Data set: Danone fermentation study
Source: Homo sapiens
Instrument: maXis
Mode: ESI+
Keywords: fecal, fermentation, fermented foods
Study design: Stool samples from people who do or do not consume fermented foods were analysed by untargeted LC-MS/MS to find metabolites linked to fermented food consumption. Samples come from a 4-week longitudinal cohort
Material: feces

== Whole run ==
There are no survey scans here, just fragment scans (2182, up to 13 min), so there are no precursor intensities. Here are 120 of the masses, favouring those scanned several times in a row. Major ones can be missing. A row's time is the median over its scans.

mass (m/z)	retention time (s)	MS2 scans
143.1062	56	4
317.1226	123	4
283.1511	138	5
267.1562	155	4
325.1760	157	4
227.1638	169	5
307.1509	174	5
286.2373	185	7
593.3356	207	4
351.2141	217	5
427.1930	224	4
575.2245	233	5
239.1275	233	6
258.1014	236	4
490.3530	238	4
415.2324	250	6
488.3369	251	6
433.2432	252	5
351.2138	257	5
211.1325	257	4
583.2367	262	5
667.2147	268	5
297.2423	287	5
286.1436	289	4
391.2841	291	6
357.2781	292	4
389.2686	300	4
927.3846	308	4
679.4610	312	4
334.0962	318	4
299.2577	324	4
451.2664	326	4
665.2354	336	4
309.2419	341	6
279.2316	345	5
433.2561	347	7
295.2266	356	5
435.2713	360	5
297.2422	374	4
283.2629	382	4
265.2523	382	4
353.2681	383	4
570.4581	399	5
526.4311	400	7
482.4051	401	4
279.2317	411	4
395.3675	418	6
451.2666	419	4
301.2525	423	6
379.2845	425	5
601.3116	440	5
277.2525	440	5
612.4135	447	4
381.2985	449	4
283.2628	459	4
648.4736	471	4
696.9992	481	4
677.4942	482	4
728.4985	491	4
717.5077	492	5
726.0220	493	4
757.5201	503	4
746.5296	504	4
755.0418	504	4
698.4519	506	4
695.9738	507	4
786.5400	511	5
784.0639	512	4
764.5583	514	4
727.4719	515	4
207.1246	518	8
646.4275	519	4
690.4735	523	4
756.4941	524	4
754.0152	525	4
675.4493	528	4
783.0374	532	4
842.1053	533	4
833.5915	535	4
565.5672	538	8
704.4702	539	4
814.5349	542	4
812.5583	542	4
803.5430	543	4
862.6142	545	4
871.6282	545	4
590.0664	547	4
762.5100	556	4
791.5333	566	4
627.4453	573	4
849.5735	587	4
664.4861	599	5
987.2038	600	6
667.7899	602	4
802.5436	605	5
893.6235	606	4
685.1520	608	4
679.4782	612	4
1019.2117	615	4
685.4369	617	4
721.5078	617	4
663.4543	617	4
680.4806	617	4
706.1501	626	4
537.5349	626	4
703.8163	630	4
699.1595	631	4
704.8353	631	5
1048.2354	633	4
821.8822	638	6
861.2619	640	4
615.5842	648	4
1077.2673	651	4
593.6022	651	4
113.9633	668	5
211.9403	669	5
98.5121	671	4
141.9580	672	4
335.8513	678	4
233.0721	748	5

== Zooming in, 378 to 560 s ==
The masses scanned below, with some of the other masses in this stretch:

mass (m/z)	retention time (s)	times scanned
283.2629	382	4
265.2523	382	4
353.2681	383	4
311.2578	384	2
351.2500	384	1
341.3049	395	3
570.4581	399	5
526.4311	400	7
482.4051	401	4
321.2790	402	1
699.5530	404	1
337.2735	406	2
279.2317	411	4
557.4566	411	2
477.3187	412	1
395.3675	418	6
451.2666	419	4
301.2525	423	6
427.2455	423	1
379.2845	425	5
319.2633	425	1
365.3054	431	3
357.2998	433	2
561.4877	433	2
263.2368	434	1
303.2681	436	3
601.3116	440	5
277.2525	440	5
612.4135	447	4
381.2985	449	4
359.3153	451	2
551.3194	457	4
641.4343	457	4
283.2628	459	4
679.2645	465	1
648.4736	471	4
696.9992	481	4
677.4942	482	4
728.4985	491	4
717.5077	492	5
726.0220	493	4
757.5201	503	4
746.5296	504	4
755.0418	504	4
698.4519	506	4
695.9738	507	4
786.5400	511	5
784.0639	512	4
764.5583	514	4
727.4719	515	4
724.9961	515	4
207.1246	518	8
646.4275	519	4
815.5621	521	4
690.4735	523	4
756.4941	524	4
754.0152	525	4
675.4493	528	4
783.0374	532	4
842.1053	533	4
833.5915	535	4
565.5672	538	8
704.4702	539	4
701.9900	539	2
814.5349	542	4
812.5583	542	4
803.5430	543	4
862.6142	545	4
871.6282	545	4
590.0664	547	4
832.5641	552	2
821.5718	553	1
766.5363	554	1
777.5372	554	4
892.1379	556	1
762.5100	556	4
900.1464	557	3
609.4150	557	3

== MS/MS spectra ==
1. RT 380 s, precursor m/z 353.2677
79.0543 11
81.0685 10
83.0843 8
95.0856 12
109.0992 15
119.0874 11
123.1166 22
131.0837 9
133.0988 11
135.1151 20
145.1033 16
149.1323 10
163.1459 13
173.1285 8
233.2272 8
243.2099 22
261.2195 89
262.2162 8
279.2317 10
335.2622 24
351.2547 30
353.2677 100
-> Tentatively the lipid MG 18:3 (C21H36O4, [M+H]+). Estimated probability 0.58.

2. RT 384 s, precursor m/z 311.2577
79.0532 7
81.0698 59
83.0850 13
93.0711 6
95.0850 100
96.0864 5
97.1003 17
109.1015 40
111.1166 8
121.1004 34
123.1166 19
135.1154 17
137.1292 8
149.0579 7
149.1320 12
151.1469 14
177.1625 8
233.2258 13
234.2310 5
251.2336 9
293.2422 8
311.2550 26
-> Ion formula C19H35O3+; adduct and structure open. Estimated probability 1.00.

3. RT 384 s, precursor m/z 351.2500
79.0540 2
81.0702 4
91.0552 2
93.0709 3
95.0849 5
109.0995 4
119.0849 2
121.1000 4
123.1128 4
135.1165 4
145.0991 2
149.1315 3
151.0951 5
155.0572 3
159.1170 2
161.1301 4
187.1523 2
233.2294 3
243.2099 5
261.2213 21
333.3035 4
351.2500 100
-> Tentatively Avocadene 1-acetate, C=CCCCCCCCCCCCC(O)CC(O)COC(C)=O or a related isomer (C19H36O4, [M+Na]+). Another ion of the same compound would help confirm this. Estimated probability 0.62.

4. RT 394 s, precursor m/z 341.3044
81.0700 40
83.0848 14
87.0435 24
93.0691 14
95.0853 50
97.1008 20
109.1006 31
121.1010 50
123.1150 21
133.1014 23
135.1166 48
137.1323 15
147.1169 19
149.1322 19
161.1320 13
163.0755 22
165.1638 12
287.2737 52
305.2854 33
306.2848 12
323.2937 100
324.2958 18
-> Assigned ions: 323.2937 C21H39O2+, 287.2737 C21H35+, 95.0853 C7H11+. Ion formula C21H41O3+; adduct and structure open. May be an in-source fragment. Estimated probability 1.00.

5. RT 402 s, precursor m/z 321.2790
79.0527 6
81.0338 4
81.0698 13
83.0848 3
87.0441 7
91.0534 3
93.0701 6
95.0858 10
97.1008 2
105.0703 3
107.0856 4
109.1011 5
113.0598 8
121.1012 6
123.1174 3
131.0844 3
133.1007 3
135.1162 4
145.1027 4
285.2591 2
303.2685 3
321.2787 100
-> Ion formula C21H37O2+; adduct and structure open. Estimated probability 1.00.

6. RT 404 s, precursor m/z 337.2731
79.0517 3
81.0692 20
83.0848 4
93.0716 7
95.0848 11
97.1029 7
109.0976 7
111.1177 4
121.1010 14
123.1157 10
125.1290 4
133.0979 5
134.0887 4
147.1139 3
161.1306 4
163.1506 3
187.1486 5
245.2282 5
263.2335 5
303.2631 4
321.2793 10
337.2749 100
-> Ion formula C21H37O3+; adduct and structure open.

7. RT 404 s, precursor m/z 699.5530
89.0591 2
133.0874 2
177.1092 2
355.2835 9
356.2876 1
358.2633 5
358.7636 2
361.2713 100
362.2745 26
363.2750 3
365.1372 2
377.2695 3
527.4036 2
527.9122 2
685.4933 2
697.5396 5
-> Ion formula probably C42H76NaO6+. Estimated probability 0.58.

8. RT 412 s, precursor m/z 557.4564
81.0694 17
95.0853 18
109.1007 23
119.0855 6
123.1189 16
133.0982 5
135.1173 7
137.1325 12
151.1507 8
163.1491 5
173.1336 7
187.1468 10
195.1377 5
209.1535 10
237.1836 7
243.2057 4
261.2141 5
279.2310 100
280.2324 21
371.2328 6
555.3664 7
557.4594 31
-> Peaks explained: 279.2310 C18H31O2+, 109.1007 C8H13+, 95.0853 C7H11+, 81.0694 C6H9+. Ion formula C36H61O4+; adduct and structure open. Estimated probability 1.00.

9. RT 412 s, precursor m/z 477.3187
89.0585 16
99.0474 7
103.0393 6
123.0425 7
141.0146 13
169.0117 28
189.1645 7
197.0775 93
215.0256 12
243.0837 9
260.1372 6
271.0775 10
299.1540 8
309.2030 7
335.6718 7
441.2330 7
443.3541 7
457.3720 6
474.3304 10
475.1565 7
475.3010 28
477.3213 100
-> Fragments with one fitting formula: 103.0393 C4H7O3+.

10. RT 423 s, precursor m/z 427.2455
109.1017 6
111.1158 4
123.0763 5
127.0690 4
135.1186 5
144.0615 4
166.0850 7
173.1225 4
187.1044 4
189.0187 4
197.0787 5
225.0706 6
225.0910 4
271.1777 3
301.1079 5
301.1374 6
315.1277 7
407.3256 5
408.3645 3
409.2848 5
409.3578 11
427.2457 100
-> Not annotated.

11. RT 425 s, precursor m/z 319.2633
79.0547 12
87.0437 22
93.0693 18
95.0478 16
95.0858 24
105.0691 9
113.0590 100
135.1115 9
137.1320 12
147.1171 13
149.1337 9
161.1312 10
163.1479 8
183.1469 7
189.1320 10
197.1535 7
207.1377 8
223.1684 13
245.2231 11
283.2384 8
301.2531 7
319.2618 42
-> Ion formula C21H35O2+; adduct and structure open. Estimated probability 1.00.

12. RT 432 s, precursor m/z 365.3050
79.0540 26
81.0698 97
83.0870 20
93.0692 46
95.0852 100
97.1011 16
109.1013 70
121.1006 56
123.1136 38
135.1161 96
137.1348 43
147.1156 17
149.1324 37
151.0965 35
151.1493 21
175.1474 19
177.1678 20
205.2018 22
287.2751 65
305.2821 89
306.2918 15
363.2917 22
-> Assigned ions: 135.1161 C10H15+, 95.0852 C7H11+, 81.0698 C6H9+. Ion formula C23H41O3+; adduct and structure open. Estimated probability 1.00.

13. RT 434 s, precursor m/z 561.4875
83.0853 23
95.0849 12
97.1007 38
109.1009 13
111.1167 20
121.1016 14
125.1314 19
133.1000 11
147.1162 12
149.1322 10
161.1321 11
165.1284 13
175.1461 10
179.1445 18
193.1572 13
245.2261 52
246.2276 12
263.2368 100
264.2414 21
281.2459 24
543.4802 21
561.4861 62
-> Fragments: 263.2368 C18H31O+, 245.2261 C18H29+, 97.1007 C7H13+. Ion formula C36H65O4+; adduct and structure open. Estimated probability 1.00.

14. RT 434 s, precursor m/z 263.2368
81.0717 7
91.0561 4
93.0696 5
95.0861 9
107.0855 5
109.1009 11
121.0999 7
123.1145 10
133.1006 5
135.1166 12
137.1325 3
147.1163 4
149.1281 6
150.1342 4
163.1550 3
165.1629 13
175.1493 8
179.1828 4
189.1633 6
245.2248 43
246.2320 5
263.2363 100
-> Assigned ions: 245.2248 C18H29+, 165.1629 C12H21+, 135.1166 C10H15+, 121.0999 C9H13+, 109.1009 C8H13+, 95.0861 C7H11+. Ion formula C18H31O+; adduct and structure open. Estimated probability 1.00. Likely class: Fatty Acyls. May be an in-source fragment.

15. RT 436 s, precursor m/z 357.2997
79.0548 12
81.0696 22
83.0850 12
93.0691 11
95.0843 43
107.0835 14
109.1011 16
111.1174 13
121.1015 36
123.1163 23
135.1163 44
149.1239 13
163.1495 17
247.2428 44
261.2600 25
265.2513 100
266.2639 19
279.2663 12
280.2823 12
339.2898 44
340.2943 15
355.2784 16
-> C21H41O4+; most likely C21H40O4 as [M+H]+. No structure assigned. Estimated probability 0.93.

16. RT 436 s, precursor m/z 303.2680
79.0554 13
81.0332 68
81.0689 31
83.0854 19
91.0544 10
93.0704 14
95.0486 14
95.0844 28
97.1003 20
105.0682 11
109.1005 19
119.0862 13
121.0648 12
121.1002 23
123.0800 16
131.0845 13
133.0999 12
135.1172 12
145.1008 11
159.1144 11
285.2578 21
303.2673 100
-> Fragments: 95.0844 C7H11+, 81.0689 C6H9+, 81.0332 C5H5O+. Ion formula C21H35O+; adduct and structure open. Estimated probability 1.00.

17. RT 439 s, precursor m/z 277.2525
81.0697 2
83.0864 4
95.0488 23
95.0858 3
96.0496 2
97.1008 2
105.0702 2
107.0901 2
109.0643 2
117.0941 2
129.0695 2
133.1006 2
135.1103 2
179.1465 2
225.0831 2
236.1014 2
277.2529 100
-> Ion formula C19H33O+; adduct and structure open. Estimated probability 0.99.
Candidates for C19H32O [M+H]+, with the chance of each: 2-pentadec-14-enylfuran, C=CCCCCCCCCCCCCCc1ccco1, p=0.11; something else, p=0.89

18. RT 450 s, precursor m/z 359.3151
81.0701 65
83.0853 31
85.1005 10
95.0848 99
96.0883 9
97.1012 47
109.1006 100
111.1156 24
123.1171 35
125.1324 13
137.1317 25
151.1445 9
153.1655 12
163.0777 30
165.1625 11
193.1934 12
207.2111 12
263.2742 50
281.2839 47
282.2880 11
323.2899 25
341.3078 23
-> Assigned product ions: 109.1006 C8H13+, 95.0848 C7H11+, 81.0701 C6H9+. C21H43O4+; most likely C21H42O4 as [M+H]+. No structure assigned. Estimated probability 0.94. Likely class: Fatty Acyls.
Candidates for C21H42O4 [M+H]+, with the chance of each: CCCCCCCCCCCCCCCC(O)CC(O)COC(C)=O (in silico), p=0.19; methyl 3,8-dihydroxyicosanoate, CCCCCCCCCCCCC(O)CCCCC(O)CC(=O)OC, p=0.03; something else, p=0.78

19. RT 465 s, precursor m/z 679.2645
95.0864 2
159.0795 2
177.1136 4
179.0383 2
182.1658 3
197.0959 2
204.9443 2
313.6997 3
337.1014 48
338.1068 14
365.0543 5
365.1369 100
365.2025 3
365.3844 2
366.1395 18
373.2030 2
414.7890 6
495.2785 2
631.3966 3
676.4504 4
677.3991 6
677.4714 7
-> Tentative formulas, best first: C39H39N2O9+, score 0.18.

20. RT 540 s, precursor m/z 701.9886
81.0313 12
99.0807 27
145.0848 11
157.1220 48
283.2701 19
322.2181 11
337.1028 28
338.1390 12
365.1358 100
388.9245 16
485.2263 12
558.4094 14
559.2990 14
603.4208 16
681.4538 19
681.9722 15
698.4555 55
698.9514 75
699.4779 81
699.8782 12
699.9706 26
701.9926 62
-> Fragments with one fitting formula: 157.1220 C9H17O2+, 99.0807 C6H11O+.

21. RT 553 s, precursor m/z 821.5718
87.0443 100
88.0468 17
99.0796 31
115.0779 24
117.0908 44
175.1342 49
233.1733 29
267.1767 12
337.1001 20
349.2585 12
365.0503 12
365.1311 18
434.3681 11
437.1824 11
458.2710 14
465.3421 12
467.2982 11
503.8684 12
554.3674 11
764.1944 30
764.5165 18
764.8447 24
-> Fragments with one fitting formula: 117.0908 C6H13O2+, 87.0443 C4H7O2+.

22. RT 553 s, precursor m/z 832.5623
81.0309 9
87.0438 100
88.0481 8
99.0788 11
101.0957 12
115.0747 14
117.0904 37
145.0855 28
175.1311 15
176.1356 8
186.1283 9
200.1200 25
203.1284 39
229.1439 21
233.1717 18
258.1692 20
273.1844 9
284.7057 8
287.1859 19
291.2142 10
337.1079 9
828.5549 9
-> Fragments with one fitting formula: 145.0855 C7H13O3+, 101.0957 C6H13O+, 87.0438 C4H7O2+.

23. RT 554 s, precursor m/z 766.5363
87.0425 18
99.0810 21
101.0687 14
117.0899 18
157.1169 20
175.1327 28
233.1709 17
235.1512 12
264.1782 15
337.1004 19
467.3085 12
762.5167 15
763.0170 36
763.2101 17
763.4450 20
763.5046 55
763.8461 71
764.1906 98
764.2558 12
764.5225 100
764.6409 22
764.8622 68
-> Ion formula probably C43H77NO8P+. Much of the strong signal is not assigned to this ion.

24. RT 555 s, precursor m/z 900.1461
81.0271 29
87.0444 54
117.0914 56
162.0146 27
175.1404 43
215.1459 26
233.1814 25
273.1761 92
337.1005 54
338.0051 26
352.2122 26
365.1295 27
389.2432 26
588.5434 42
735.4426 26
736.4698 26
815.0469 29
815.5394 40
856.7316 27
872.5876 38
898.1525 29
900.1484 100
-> Fragments with one fitting formula: 117.0914 C6H13O2+, 87.0444 C4H7O2+.

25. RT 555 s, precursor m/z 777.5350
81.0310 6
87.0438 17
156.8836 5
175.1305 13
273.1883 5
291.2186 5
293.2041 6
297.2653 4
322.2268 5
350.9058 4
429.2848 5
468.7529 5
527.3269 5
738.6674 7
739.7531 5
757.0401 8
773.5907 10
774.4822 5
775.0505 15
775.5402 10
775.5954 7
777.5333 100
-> Fragments with one fitting formula: 87.0438 C4H7O2+.

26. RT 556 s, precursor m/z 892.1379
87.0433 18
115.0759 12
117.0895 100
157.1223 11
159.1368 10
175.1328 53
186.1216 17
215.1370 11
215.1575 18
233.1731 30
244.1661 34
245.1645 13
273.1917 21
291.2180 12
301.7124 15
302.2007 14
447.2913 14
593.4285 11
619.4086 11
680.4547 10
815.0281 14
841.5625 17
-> Fragments with one fitting formula: 157.1223 C9H17O2+, 87.0433 C4H7O2+.

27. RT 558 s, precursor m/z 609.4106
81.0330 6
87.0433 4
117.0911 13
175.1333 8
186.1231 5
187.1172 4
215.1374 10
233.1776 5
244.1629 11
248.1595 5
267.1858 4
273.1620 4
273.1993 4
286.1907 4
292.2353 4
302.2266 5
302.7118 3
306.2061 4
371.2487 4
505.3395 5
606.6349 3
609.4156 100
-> Fragments with one fitting formula: 117.0911 C6H13O2+, 87.0433 C4H7O2+.

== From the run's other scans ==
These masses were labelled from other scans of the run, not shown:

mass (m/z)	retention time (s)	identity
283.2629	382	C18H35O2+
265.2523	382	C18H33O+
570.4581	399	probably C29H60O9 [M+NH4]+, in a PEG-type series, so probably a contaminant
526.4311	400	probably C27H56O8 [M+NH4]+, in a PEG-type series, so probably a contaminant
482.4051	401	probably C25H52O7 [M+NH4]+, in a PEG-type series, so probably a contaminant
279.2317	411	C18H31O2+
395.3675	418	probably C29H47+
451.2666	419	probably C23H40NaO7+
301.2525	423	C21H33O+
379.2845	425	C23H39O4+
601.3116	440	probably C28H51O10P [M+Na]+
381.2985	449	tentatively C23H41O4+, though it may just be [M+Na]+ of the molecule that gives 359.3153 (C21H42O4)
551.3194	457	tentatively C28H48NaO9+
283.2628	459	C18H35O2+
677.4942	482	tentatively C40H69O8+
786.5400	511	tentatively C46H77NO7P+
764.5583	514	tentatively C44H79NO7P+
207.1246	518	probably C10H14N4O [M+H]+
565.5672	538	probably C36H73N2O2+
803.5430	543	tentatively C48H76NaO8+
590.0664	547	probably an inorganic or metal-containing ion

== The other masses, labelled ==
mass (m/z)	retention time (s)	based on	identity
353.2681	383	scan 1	tentatively MG 18:3, C21H36O4 [M+H]+
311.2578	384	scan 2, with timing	probably [M+H-H2O]+ of the molecule that gives 351.2500 (tentatively Avocadene 1-acetate or an isomer)
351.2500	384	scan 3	tentatively Avocadene 1-acetate or an isomer, C19H36O4 [M+Na]+
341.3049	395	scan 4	C21H41O3+
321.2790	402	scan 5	C21H37O2+
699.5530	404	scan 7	tentatively C42H76NaO6+
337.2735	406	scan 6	probably C21H37O3+
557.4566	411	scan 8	C36H61O4+
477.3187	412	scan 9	unlabelled
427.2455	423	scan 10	unlabelled
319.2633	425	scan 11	C21H35O2+
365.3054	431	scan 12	C23H41O3+
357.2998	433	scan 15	probably C21H40O4 [M+H]+
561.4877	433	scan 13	C36H65O4+
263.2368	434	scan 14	C18H31O+
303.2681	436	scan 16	C21H35O+
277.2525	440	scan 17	C19H33O+
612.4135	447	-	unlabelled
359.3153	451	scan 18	probably C21H42O4 [M+H]+
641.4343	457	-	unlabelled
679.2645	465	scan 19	unlabelled
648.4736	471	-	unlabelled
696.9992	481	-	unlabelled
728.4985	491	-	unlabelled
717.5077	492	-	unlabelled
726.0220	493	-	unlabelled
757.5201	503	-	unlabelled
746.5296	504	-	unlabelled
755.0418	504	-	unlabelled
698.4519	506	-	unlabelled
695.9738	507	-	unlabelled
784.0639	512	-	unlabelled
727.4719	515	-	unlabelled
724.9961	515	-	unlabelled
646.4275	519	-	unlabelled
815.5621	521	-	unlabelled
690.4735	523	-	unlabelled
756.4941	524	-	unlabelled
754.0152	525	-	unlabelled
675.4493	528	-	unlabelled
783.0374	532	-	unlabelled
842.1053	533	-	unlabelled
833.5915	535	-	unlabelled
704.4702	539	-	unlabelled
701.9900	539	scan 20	unlabelled
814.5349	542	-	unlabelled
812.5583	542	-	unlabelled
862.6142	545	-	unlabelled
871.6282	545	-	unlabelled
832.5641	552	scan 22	unlabelled
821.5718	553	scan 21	unlabelled
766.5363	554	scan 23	tentatively C43H77NO8P+ (the spectrum may be mixed)
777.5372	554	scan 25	unlabelled
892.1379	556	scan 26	unlabelled
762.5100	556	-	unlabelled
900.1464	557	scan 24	unlabelled
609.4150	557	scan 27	unlabelled

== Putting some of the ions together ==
- At 384 s, 2 masses probably come from one molecule, tentatively Avocadene 1-acetate or an isomer (C19H36O4): 351.2500 [M+Na]+ and 311.2578 [M+H-H2O]+.